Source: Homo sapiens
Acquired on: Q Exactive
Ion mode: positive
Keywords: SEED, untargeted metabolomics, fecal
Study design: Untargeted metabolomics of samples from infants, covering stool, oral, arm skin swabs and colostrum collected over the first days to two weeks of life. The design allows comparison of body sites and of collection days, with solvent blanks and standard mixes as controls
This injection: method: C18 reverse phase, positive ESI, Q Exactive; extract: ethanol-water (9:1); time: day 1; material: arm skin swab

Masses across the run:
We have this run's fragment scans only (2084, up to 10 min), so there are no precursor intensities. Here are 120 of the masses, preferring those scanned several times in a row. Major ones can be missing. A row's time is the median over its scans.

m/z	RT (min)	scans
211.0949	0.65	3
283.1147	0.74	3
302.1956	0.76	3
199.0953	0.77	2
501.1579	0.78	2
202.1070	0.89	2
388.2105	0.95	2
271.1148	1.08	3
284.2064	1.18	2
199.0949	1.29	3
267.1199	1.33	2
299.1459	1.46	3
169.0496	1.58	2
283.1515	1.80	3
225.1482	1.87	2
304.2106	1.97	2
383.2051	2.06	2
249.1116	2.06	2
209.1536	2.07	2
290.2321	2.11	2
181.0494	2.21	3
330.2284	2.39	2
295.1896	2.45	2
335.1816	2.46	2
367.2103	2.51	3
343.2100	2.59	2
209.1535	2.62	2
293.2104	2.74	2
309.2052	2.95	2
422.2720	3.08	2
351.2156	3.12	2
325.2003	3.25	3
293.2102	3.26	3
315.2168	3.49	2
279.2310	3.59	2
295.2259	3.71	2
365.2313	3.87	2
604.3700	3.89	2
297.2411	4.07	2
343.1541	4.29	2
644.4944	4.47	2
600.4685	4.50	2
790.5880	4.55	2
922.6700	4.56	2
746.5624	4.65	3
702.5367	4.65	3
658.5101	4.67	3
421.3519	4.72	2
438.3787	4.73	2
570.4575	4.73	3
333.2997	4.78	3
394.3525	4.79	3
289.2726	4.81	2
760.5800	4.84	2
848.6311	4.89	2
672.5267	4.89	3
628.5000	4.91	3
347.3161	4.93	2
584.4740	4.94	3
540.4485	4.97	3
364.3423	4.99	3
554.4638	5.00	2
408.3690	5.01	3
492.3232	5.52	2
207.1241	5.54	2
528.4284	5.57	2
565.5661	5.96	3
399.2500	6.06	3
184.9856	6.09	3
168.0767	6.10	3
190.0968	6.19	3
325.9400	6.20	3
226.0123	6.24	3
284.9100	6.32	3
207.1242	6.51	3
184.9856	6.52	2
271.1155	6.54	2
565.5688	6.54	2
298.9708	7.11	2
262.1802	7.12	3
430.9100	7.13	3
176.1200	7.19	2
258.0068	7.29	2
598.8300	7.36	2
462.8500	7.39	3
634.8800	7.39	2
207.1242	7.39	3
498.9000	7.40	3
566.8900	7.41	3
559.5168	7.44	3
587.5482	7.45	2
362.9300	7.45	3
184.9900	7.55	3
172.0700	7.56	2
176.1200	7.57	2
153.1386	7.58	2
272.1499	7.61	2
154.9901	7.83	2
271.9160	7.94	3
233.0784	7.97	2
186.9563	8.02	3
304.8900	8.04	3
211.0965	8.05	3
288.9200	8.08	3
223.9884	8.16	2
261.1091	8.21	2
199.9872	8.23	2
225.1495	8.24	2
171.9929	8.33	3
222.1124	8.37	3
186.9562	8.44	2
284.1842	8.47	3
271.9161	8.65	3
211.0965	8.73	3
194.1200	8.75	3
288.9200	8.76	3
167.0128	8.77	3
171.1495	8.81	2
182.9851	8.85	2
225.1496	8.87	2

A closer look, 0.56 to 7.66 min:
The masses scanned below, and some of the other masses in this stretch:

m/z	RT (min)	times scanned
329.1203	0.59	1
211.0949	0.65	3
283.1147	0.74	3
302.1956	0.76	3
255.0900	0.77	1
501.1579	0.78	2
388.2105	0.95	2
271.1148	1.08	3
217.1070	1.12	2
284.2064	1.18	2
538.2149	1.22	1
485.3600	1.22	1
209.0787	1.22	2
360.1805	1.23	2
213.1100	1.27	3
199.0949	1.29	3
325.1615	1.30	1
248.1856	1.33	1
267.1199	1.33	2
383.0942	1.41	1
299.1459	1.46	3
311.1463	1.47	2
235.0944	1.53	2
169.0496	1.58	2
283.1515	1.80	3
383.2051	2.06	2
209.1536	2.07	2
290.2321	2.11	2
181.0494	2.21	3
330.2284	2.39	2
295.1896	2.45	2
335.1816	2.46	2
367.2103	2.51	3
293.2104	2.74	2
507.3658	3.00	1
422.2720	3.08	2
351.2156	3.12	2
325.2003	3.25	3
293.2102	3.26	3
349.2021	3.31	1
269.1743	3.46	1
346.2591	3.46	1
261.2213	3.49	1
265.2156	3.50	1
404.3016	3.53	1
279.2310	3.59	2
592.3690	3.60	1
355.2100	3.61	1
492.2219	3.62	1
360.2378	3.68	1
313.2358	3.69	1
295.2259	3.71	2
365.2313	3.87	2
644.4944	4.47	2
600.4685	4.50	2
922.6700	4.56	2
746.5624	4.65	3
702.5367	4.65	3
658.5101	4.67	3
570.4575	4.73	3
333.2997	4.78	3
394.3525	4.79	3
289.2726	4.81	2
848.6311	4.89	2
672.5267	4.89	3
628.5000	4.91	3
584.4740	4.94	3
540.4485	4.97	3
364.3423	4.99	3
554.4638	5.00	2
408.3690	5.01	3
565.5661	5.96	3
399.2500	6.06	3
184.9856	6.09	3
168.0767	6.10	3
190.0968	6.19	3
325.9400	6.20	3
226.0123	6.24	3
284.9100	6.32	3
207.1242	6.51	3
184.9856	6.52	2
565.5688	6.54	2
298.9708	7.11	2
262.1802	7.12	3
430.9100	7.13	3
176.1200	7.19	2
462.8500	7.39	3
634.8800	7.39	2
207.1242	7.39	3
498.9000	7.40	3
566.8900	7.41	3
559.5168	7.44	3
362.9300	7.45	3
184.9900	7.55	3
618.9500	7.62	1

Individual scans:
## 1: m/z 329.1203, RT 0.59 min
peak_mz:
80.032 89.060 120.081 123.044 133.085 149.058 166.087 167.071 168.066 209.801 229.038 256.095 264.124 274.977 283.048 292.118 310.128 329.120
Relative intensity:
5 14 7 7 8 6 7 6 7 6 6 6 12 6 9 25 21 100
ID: Precursor loses C6H12O6 to 149.058. By mass alone: 120.081 C8H10N+, 89.060 C4H9O2+. No formula scored well. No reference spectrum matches.

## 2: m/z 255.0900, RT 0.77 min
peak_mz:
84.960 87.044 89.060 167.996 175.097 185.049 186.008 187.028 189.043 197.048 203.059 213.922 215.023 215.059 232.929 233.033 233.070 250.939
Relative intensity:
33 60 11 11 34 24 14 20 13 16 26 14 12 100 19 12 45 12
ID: Precursor loses C5H8 to 187.028. By mass alone: 89.060 C4H9O2+, 87.044 C4H7O2+. No formula scored well. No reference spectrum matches.

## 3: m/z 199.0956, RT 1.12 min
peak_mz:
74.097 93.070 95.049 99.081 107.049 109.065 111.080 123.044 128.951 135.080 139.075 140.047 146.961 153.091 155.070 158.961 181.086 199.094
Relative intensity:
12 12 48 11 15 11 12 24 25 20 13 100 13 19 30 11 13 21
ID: Likely formula C10H14O4 ([M+H]+, ion C10H15O4+). This scan alone may not settle the call.
Peak assignments: 93.070 C7H9+ | 95.049 C6H7O+ | 99.081 C6H11O+ | 107.049 C7H7O+ loss of C3H8O3 | 109.065 C7H9O+ loss of C3H6O3 | 111.080 C7H11O+ loss of C3H4O3 | 123.044 C7H7O2+ loss of C3H8O2 | 135.080 C9H11O+ loss of CH2O2 + H2O | 139.075 C8H11O2+ loss of C2H4O2 | 140.047 C7H8O3+• | 153.091 C9H13O2+ loss of CH2O2 | 155.070 C8H11O3+ loss of C2H4O | 181.086 C10H13O3+ loss of H2O | 199.094 C10H15O4+ precursor

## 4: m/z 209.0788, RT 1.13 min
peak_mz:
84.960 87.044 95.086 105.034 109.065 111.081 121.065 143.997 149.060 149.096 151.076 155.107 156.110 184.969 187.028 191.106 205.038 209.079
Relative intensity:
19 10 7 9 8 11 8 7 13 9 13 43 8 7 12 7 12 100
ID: The ion is C9H14NaO4+. Another ion of the same compound would help confirm this.

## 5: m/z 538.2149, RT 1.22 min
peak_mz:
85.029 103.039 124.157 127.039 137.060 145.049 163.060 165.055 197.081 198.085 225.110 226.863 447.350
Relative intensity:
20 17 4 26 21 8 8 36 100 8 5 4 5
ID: Likely formula C22H32O14 ([M+NH4]+, ion C22H36NO14+). This scan alone may not settle the call.
Peak assignments: 85.029 C4H5O2+ | 103.039 C4H7O3+ | 127.039 C6H7O3+ | 137.060 C8H9O2+ | 145.049 C6H9O4+ | 163.060 C6H11O5+ | 165.055 C9H9O3+ | 197.081 C10H13O4+

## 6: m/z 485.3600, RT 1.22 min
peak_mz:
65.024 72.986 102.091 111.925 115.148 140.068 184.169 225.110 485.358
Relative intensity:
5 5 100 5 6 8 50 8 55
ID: Ion formula probably C26H49N2O6+.
Peak assignments: 65.024 CH5O3+ | 102.091 C5H12NO+ | 115.148 C8H19+ | 184.169 C11H22NO+ | 225.110 C7H17N2O6+ | 485.358 C26H49N2O6+ precursor

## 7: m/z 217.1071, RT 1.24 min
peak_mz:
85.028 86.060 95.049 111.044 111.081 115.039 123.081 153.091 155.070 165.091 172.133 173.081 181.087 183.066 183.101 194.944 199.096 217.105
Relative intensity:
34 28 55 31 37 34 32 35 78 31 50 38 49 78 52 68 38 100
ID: Ion formula probably C10H17O5+.
Peak assignments: 85.028 C4H5O2+ | 95.049 C6H7O+ | 111.044 C6H7O2+ | 111.081 C7H11O+ | 115.039 C5H7O3+ | 123.081 C8H11O+ loss of C2H6O4 | 153.091 C9H13O2+ loss of CH2O2 + H2O | 155.070 C8H11O3+ loss of C2H6O2 | 173.081 C8H13O4+ loss of C2H4O | 181.087 C10H13O3+ loss of 2 H2O | 183.066 C9H11O4+ | 199.096 C10H15O4+ loss of H2O | 217.105 C10H17O5+ precursor

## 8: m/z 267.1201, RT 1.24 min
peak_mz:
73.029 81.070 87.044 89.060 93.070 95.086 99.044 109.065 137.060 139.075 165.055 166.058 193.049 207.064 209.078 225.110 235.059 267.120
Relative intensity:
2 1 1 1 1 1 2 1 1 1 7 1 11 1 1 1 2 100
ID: Ion formula probably C12H20NaO5+. This scan alone may not settle the call.

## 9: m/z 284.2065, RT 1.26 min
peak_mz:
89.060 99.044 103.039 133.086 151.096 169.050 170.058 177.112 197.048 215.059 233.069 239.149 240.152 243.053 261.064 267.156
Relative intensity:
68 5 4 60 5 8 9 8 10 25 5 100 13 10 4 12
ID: Likely formula C12H26O6 ([M+NH4]+, ion C12H30NO6+). Likely class: Organooxygen compounds.
Possible structures for C12H26O6 [M+NH4]+ (probability): 3,6,9,12,15-Pentaoxaheptadecan-1-ol, CCOCCOCCOCCOCCOCCO (30%) | something else (70%)
Peak assignments: 89.060 C4H9O2+ | 99.044 C5H7O2+ | 103.039 C4H7O3+ | 133.086 C6H13O3+ | 151.096 C6H15O4+ | 239.149 C10H23O6+ loss of C2H7N

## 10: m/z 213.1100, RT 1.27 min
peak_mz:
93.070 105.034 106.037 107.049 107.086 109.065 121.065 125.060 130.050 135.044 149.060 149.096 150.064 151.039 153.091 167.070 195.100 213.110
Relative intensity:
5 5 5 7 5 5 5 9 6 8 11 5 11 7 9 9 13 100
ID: Ion formula probably C9H18NaO4+. The call may need more than this one scan.

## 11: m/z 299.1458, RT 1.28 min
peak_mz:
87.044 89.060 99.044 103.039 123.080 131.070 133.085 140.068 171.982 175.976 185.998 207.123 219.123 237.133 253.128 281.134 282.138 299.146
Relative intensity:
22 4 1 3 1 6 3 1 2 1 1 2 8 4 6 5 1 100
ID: Likely formula C13H24O6 ([M+Na]+, ion C13H24NaO6+). This scan alone may not settle the call.
Peak assignments: 87.044 C4H7O2+ | 89.060 C4H9O2+ | 103.039 C4H7O3+ | 131.070 C6H11O3+ | 133.085 C6H13O3+ | 207.123 C9H19O5+ loss of C4H5NaO | 219.123 C10H19O5+ loss of C3H5NaO | 237.133 C10H21O6+ loss of C3H3Na | 299.146 C13H24NaO6+ precursor

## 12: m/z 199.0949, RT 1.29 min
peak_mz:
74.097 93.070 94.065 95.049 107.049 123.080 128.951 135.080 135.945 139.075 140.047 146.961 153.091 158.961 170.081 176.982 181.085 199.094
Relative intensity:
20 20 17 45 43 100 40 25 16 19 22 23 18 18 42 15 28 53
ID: Precursor loses H2O to 181.085, C2H4O2 to 139.075. By mass alone: 94.065 C6H8N+, 93.070 C7H9+. No formula scored well. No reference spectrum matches.

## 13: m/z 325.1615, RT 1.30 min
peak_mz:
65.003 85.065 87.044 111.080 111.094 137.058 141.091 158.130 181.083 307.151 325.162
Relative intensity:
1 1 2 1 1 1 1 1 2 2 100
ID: Ion formula probably C15H26NaO6+. This scan alone may not settle the call.
Peak assignments: 65.003 C4HO+ | 85.065 C5H9O+ | 87.044 C4H7O2+ | 111.080 C7H11O+ | 137.058 C6H10NaO2+ | 141.091 C8H13O2+ | 181.083 C8H14NaO3+ | 307.151 C15H24NaO5+ loss of H2O | 325.162 C15H26NaO6+ precursor

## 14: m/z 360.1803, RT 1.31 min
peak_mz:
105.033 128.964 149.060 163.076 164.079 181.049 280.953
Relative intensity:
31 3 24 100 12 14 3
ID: Tentatively Di(propylene glycol) dibenzoate, CC(COCC(C)OC(=O)c1ccccc1)OC(=O)c1ccccc1 (C20H22O5, [M+NH4]+).
Possible structures for C20H22O5 [M+NH4]+ (probability): Di(propylene glycol) dibenzoate, CC(COCC(C)OC(=O)c1ccccc1)OC(=O)c1ccccc1 (61%) | 2-(2-benzoyloxypropoxy)propyl benzoate, CC(COC(=O)c1ccccc1)OCC(C)OC(=O)c1ccccc1 (14%) | 2-(1-benzoyloxypropan-2-yloxy)propyl benzoate, CC(COC(=O)c1ccccc1)OC(C)COC(=O)c1ccccc1 (6%) | 3-(3-benzoyloxypropoxy)propyl benzoate, O=C(OCCCOCCCOC(=O)c1ccccc1)c1ccccc1 (4%) | something else (15%)
Peak assignments: 105.033 C7H5O+ | 149.060 C9H9O2+ | 163.076 C10H11O2+ | 181.049 C9H9O4+

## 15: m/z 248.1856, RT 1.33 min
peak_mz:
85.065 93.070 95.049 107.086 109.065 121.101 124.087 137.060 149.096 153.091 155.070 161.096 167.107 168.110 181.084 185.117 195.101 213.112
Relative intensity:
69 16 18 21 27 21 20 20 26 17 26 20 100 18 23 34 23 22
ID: Likely formula C12H22O4 ([M+NH4]+, ion C12H26NO4+).
Peak assignments: 85.065 C5H9O+ | 93.070 C7H9+ | 95.049 C6H7O+ | 107.086 C8H11+ | 109.065 C7H9O+ | 121.101 C9H13+ | 149.096 C10H13O+ | 153.091 C9H13O2+ | 167.107 C10H15O2+ | 185.117 C10H17O3+

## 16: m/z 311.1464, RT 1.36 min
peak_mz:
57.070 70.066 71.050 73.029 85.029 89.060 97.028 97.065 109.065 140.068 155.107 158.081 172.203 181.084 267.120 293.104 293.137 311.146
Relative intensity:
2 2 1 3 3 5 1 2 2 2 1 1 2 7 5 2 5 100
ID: Precursor loses H2O to 293.137. By mass alone: 155.107 C9H15O2+, 89.060 C4H9O2+, 85.029 C4H5O2+, 73.029 C3H5O2+, 71.050 C4H7O+, 70.066 C4H8N+, 57.070 C4H9+. No formula scored well. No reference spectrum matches.

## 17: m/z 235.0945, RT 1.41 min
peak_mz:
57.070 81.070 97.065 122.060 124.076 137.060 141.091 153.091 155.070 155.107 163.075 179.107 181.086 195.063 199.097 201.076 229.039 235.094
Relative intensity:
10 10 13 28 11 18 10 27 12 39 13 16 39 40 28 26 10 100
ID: Likely formula C11H16O4 ([M+Na]+, ion C11H16NaO4+). This scan alone may not settle the call.
Peak assignments: 57.070 C4H9+ | 81.070 C6H9+ | 97.065 C6H9O+ | 137.060 C8H9O2+ loss of C3H7NaO2 | 141.091 C8H13O2+ loss of C3H3NaO2 | 153.091 C9H13O2+ loss of C2H3NaO2 | 155.070 C8H11O3+ loss of C3H5NaO | 155.107 C9H15O2+ loss of C2HNaO2 | 163.075 C10H11O2+ | 181.086 C10H13O3+ loss of CH3NaO | 195.063 C8H12NaO4+ loss of C3H4 | 199.097 C10H15O4+ loss of CHNa | 235.094 C11H16NaO4+ precursor

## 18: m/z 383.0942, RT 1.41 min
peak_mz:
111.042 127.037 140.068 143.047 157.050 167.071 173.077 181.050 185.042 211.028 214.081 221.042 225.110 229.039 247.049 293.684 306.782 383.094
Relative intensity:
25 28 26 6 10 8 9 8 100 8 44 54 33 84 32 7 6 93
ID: Ion formula probably C15H20NaO10+.
Possible structures for C15H20O10 [M+Na]+ (probability): COc1cc(OC)c(OC2OC(CO)C(O)C(O)C2O)c(C(=O)O)c1 (5%) | Glucosyringic acid, COc1cc(C(=O)O)cc(OC)c1OC1OC(CO)C(O)C(O)C1O (3%) | Benzoic acid + 1O, 2MeO, O-Hex, COc1cc(C(=O)OC2OC(CO)C(O)C(O)C2O)cc(OC)c1O (3%) | something else (89%)
Peak assignments: 111.042 C4H8NaO2+ | 127.037 C4H8NaO3+ | 143.047 C8H8NaO+ | 157.050 C7H9O4+ | 167.071 C9H11O3+ | 173.077 C6H14NaO4+ | 181.050 C9H9O4+ | 185.042 C6H10NaO5+ | 221.042 C9H10NaO5+ | 383.094 C15H20NaO10+ precursor

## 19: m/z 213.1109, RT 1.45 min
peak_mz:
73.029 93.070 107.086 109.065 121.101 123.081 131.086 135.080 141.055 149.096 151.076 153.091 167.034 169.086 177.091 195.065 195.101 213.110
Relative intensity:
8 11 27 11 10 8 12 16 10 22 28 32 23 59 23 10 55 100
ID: Precursor loses H2O to 195.101, 2 H2O to 177.091, C2H4O2 to 153.091, CH2O2 + H2O to 149.096. Tentative formulas, best first: C11H17O4+ 0.84. Under C11H17O4+: assigned product ions: 195.101 C11H15O3+, 177.091 C11H13O2+, 169.086 C9H13O3+, 153.091 C9H13O2+, 151.076 C9H11O2+, 149.096 C10H13O+, 141.055 C7H9O3+, 135.080 C9H11O+, 131.086 C10H11+, 123.081 C8H11O+, 121.101 C9H13+, 109.065 C7H9O+, 107.086 C8H11+, 93.070 C7H9+, 73.029 C3H5O2+. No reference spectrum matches.

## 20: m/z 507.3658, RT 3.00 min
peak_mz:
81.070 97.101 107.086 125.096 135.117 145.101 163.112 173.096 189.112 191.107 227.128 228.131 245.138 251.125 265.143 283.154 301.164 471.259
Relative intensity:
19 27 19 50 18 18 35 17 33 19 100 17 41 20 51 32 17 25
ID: Likely formula C30H50O6 ([M+H]+, ion C30H51O6+). This scan alone may not settle the call.
Peak assignments: 81.070 C6H9+ | 97.101 C7H13+ | 107.086 C8H11+ | 125.096 C8H13O+ | 135.117 C10H15+ | 145.101 C11H13+ | 163.112 C11H15O+ | 173.096 C12H13O+ | 189.112 C9H17O4+ | 191.107 C12H15O2+ | 227.128 C12H19O4+ | 245.138 C12H21O5+ | 265.143 C15H21O4+ | 283.154 C15H23O5+ | 301.164 C15H25O6+

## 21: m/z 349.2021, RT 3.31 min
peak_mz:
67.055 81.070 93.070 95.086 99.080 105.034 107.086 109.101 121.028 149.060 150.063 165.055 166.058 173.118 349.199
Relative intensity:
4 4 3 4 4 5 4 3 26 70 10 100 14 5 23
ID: Ion formula probably C20H29O5+. This scan alone may not settle the call.
Peak assignments: 81.070 C6H9+ | 105.034 C7H5O+ | 121.028 C7H5O2+ | 149.060 C9H9O2+ | 165.055 C9H9O3+ | 173.118 C9H17O3+ | 349.199 C20H29O5+ precursor

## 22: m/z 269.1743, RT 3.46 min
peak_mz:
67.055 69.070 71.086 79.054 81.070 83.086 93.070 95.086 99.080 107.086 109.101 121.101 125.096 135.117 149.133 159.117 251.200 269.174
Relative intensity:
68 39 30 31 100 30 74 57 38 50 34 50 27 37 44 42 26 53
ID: The ion is C15H25O4+.
Peak assignments: 67.055 C5H7+ | 69.070 C5H9+ | 71.086 C5H11+ | 79.054 C6H7+ | 81.070 C6H9+ | 83.086 C6H11+ | 93.070 C7H9+ | 95.086 C7H11+ | 99.080 C6H11O+ | 107.086 C8H11+ | 109.101 C8H13+ | 121.101 C9H13+ | 125.096 C8H13O+ | 135.117 C10H15+ | 149.133 C11H17+ | 159.117 C12H15+ | 269.174 C15H25O4+ precursor

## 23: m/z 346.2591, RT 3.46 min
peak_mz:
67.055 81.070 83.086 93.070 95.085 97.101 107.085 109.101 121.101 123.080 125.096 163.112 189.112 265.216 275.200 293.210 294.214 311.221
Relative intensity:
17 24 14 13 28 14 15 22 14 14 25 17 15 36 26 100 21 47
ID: Likely formula C18H32O5 ([M+NH4]+, ion C18H36NO5+). Likely class: Fatty Acyls.
Peak assignments: 67.055 C5H7+ | 81.070 C6H9+ | 83.086 C6H11+ | 93.070 C7H9+ | 95.085 C7H11+ | 97.101 C7H13+ | 107.085 C8H11+ | 109.101 C8H13+ | 121.101 C9H13+ | 123.080 C8H11O+ | 125.096 C8H13O+ | 163.112 C11H15O+ | 189.112 C9H17O4+ | 265.216 C17H29O2+ | 275.200 C18H27O2+ | 293.210 C18H29O3+ loss of 2 H2O + NH3 | 311.221 C18H31O4+ loss of H2O + NH3

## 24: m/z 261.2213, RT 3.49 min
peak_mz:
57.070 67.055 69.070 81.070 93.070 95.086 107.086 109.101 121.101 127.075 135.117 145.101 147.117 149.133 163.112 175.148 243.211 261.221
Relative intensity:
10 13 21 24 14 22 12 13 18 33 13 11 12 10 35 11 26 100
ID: The ion is C18H29O+.
Peak assignments: 57.070 C4H9+ | 67.055 C5H7+ | 69.070 C5H9+ | 81.070 C6H9+ | 93.070 C7H9+ | 95.086 C7H11+ | 107.086 C8H11+ | 109.101 C8H13+ | 121.101 C9H13+ | 135.117 C10H15+ | 145.101 C11H13+ | 147.117 C11H15+ | 149.133 C11H17+ | 163.112 C11H15O+ loss of C7H14 | 175.148 C13H19+ loss of C5H10O | 243.211 C18H27+ loss of H2O | 261.221 C18H29O+ precursor

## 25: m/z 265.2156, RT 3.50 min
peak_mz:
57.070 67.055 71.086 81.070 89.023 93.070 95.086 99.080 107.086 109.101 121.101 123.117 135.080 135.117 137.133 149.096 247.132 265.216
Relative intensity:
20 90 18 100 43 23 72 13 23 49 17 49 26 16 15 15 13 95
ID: The ion is C17H29O2+.
Peak assignments: 57.070 C4H9+ | 67.055 C5H7+ | 71.086 C5H11+ | 81.070 C6H9+ | 93.070 C7H9+ | 95.086 C7H11+ | 99.080 C6H11O+ | 107.086 C8H11+ | 109.101 C8H13+ | 121.101 C9H13+ | 123.117 C9H15+ | 135.080 C9H11O+ | 135.117 C10H15+ | 137.133 C10H17+ | 149.096 C10H13O+ | 265.216 C17H29O2+ precursor

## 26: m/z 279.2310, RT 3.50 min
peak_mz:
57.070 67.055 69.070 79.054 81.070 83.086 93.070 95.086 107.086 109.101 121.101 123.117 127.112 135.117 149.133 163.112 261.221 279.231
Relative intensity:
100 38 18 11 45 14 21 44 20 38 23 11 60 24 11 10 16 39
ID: The ion is C18H31O2+.
Peak assignments: 57.070 C4H9+ | 67.055 C5H7+ | 69.070 C5H9+ | 79.054 C6H7+ | 81.070 C6H9+ | 83.086 C6H11+ | 93.070 C7H9+ | 95.086 C7H11+ | 107.086 C8H11+ | 109.101 C8H13+ | 121.101 C9H13+ | 123.117 C9H15+ | 127.112 C8H15O+ | 135.117 C10H15+ | 149.133 C11H17+ | 163.112 C11H15O+ | 261.221 C18H29O+ loss of H2O | 279.231 C18H31O2+ precursor

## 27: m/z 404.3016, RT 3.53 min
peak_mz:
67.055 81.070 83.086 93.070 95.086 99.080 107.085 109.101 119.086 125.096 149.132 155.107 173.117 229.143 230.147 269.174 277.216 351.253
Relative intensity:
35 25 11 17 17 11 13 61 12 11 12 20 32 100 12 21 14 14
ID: Likely formula C21H38O6 ([M+NH4]+, ion C21H42NO6+).
Peak assignments: 67.055 C5H7+ | 81.070 C6H9+ | 83.086 C6H11+ | 93.070 C7H9+ | 95.086 C7H11+ | 99.080 C6H11O+ | 107.085 C8H11+ | 109.101 C8H13+ | 119.086 C9H11+ | 125.096 C8H13O+ | 149.132 C11H17+ | 155.107 C9H15O2+ | 173.117 C9H17O3+ | 229.143 C12H21O4+ | 277.216 C18H29O2+ | 351.253 C21H35O4+ loss of 2 H2O + NH3

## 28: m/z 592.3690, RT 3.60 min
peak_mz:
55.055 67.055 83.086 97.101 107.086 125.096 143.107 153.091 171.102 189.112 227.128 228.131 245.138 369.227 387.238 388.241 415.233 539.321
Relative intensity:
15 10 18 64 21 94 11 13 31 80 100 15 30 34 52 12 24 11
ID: Likely formula C29H50O11 ([M+NH4]+, ion C29H54NO11+).
Peak assignments: 55.055 C4H7+ | 67.055 C5H7+ | 83.086 C6H11+ | 97.101 C7H13+ | 107.086 C8H11+ | 125.096 C8H13O+ | 143.107 C8H15O2+ | 153.091 C9H13O2+ | 171.102 C9H15O3+ | 189.112 C9H17O4+ | 227.128 C12H19O4+ | 245.138 C12H21O5+ | 369.227 C20H33O6+ | 387.238 C20H35O7+ | 415.233 C21H35O8+ | 539.321 C29H47O9+ loss of 2 H2O + NH3

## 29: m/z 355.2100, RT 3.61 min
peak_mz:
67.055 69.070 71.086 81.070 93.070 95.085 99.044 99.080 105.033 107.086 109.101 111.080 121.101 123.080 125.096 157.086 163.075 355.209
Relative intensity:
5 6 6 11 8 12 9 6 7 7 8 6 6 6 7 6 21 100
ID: Ion formula probably C19H31O6+. Another ion of the same compound would help confirm this.
Peak assignments: 67.055 C5H7+ | 69.070 C5H9+ | 71.086 C5H11+ | 81.070 C6H9+ | 93.070 C7H9+ | 95.085 C7H11+ | 99.044 C5H7O2+ | 99.080 C6H11O+ | 105.033 C7H5O+ | 107.086 C8H11+ | 109.101 C8H13+ | 111.080 C7H11O+ | 121.101 C9H13+ | 123.080 C8H11O+ | 125.096 C8H13O+ | 157.086 C8H13O3+ | 163.075 C10H11O2+ | 355.209 C19H31O6+ precursor

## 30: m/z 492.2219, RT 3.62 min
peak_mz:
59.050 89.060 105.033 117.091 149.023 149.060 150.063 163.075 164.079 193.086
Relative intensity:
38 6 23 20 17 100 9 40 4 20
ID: Likely formula C25H30O9 ([M+NH4]+, ion C25H34NO9+). Likely class: Benzene and substituted derivatives.
Peak assignments: 59.050 C3H7O+ | 89.060 C4H9O2+ | 105.033 C7H5O+ | 117.091 C6H13O2+ | 149.023 C8H5O3+ | 149.060 C9H9O2+ | 163.075 C10H11O2+ | 193.086 C11H13O3+

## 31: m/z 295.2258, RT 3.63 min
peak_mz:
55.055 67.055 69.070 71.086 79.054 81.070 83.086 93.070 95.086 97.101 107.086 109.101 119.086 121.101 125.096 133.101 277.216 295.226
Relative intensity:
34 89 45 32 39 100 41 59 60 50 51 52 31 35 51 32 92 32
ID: The ion is C18H31O3+.
Peak assignments: 55.055 C4H7+ | 67.055 C5H7+ | 69.070 C5H9+ | 71.086 C5H11+ | 79.054 C6H7+ | 81.070 C6H9+ | 83.086 C6H11+ | 93.070 C7H9+ | 95.086 C7H11+ | 97.101 C7H13+ | 107.086 C8H11+ | 109.101 C8H13+ | 119.086 C9H11+ | 121.101 C9H13+ | 125.096 C8H13O+ | 133.101 C10H13+ | 277.216 C18H29O2+ loss of H2O | 295.226 C18H31O3+ precursor

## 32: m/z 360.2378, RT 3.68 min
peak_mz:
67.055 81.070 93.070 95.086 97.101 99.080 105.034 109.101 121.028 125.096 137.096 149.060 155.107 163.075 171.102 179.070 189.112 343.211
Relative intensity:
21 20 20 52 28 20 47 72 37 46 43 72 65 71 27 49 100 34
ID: Ion formula probably C18H34NO6+.
Peak assignments: 67.055 C5H7+ | 81.070 C6H9+ | 93.070 C7H9+ | 95.086 C7H11+ | 97.101 C7H13+ | 99.080 C6H11O+ | 105.034 C7H5O+ | 109.101 C8H13+ | 121.028 C7H5O2+ | 125.096 C8H13O+ | 137.096 C9H13O+ | 149.060 C9H9O2+ | 155.107 C9H15O2+ | 163.075 C10H11O2+ | 171.102 C9H15O3+ | 179.070 C10H11O3+ | 189.112 C9H17O4+ | 343.211 C18H31O6+ loss of NH3

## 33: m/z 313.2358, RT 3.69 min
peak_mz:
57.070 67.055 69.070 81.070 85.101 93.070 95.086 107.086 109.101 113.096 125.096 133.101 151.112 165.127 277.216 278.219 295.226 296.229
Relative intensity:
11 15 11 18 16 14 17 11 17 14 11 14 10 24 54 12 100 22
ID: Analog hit: FA 18:2;O3 | [M+H-H2O]+ | delta +2.0157 | +H2. That gives C18H33O4+. Treat the relationship as a lead only.
Peak assignments: 57.070 C4H9+ | 67.055 C5H7+ | 69.070 C5H9+ | 81.070 C6H9+ | 85.101 C6H13+ | 93.070 C7H9+ | 95.086 C7H11+ | 107.086 C8H11+ | 109.101 C8H13+ | 113.096 C7H13O+ | 125.096 C8H13O+ | 133.101 C10H13+ | 151.112 C10H15O+ | 165.127 C11H17O+ | 277.216 C18H29O2+ loss of 2 H2O | 295.226 C18H31O3+ loss of H2O

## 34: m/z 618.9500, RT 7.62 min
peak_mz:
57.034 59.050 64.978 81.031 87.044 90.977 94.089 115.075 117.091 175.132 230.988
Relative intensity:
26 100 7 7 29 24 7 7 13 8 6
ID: By mass alone: 87.044 C4H7O2+, 59.050 C3H7O+, 57.034 C3H5O+. No formula scored well. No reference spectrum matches.

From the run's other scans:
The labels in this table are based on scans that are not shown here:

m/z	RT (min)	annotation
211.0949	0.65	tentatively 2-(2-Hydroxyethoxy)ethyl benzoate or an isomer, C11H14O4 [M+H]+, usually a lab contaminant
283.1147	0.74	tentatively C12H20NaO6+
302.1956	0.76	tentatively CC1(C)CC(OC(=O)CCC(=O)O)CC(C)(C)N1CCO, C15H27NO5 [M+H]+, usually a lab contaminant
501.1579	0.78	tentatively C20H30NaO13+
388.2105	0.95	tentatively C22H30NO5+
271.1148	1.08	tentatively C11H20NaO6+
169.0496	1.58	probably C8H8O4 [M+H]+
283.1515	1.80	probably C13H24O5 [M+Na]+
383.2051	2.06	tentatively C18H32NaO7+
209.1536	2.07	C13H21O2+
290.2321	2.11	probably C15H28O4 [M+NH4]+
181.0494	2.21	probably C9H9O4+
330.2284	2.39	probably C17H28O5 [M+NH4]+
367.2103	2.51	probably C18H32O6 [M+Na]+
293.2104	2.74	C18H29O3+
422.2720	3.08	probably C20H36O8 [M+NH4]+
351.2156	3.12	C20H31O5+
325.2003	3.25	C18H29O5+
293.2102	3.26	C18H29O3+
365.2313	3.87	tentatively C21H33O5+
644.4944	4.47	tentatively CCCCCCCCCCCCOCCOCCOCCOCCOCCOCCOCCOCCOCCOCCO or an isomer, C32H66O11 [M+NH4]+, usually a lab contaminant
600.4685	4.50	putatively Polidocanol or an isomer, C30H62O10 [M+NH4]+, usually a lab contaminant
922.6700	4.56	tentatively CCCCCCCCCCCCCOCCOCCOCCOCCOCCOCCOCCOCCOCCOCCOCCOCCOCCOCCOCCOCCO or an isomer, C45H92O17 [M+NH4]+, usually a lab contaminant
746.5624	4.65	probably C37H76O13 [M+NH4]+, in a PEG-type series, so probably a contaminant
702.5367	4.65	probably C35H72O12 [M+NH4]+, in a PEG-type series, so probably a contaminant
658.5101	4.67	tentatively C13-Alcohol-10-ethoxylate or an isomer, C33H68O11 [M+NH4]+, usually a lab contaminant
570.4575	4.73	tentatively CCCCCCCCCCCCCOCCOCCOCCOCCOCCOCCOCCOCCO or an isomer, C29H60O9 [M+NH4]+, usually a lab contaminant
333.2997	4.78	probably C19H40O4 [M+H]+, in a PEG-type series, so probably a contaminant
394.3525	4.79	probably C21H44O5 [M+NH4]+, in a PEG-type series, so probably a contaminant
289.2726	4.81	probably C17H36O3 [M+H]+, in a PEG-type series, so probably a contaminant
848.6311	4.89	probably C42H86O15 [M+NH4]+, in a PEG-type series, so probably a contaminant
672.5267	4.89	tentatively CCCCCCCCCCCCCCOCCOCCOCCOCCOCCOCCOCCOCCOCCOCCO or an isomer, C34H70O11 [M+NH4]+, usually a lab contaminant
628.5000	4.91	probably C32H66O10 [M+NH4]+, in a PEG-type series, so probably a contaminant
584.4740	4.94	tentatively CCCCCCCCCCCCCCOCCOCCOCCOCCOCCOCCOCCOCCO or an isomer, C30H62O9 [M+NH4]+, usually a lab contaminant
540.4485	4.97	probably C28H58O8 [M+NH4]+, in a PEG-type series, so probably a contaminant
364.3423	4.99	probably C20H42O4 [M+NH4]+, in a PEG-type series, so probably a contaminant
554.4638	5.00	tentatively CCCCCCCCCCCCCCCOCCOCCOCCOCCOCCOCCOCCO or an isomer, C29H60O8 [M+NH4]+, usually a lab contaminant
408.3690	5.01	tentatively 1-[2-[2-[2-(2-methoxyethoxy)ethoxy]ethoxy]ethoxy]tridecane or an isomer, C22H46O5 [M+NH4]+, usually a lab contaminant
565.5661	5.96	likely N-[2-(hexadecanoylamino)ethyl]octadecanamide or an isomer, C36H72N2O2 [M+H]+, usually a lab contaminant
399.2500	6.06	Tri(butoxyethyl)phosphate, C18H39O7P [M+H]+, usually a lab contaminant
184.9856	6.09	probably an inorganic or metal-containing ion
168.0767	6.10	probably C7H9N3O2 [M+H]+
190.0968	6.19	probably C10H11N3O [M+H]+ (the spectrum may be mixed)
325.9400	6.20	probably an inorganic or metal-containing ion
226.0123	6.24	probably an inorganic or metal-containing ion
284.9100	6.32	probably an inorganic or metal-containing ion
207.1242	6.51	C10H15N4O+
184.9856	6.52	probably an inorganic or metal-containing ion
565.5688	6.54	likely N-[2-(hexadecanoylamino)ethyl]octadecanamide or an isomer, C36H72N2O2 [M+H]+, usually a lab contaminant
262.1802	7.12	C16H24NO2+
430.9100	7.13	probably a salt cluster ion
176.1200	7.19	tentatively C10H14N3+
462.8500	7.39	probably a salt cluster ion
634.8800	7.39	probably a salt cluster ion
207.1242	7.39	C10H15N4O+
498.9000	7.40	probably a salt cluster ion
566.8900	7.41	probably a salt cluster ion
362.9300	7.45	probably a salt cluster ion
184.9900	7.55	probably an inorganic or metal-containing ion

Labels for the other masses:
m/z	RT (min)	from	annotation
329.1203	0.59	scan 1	unassigned
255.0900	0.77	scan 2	unassigned
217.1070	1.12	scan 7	tentatively C10H17O5+
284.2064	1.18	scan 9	probably C12H26O6 [M+NH4]+
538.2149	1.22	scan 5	probably C22H32O14 [M+NH4]+
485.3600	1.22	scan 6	tentatively C26H49N2O6+
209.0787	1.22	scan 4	probably C9H14NaO4+
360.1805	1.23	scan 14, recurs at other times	tentatively Di(propylene glycol) dibenzoate, C20H22O5 [M+NH4]+, usually a lab contaminant (perhaps background, or a peak's tail)
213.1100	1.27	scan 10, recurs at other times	tentatively C9H18NaO4+ (perhaps background, or a peak's tail)
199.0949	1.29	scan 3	probably C10H14O4 [M+H]+
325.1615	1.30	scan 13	tentatively C15H26NaO6+
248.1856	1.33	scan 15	probably C12H22O4 [M+NH4]+
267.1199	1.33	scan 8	tentatively C12H20NaO5+
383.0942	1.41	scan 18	tentatively C15H20NaO10+
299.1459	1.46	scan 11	probably C13H24O6 [M+Na]+
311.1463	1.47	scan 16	unassigned
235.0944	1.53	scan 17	probably C11H16O4 [M+Na]+
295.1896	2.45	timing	probably [M+H-H2O]+ of the molecule that gives 330.2284 (C17H28O5)
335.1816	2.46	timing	probably [M+Na]+ of the molecule that gives 330.2284 (C17H28O5)
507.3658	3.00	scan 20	probably C30H50O6 [M+H]+
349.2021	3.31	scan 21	tentatively C20H29O5+
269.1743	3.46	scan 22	C15H25O4+
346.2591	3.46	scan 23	probably C18H32O5 [M+NH4]+
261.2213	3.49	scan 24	C18H29O+
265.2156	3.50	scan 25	C17H29O2+
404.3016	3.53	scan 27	probably C21H38O6 [M+NH4]+
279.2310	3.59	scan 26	C18H31O2+
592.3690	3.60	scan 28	probably C29H50O11 [M+NH4]+
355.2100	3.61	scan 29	tentatively C19H31O6+
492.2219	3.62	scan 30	probably C25H30O9 [M+NH4]+
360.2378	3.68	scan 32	tentatively C18H34NO6+
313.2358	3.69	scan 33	C18H33O4+
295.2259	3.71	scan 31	C18H31O3+
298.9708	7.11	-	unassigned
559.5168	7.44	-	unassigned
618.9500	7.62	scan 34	unassigned

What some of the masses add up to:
- At 2.39 min, 3 masses probably come from one molecule, C17H28O5: 330.2284 [M+NH4]+, 335.1816 [M+Na]+ and 295.1896 [M+H-H2O]+.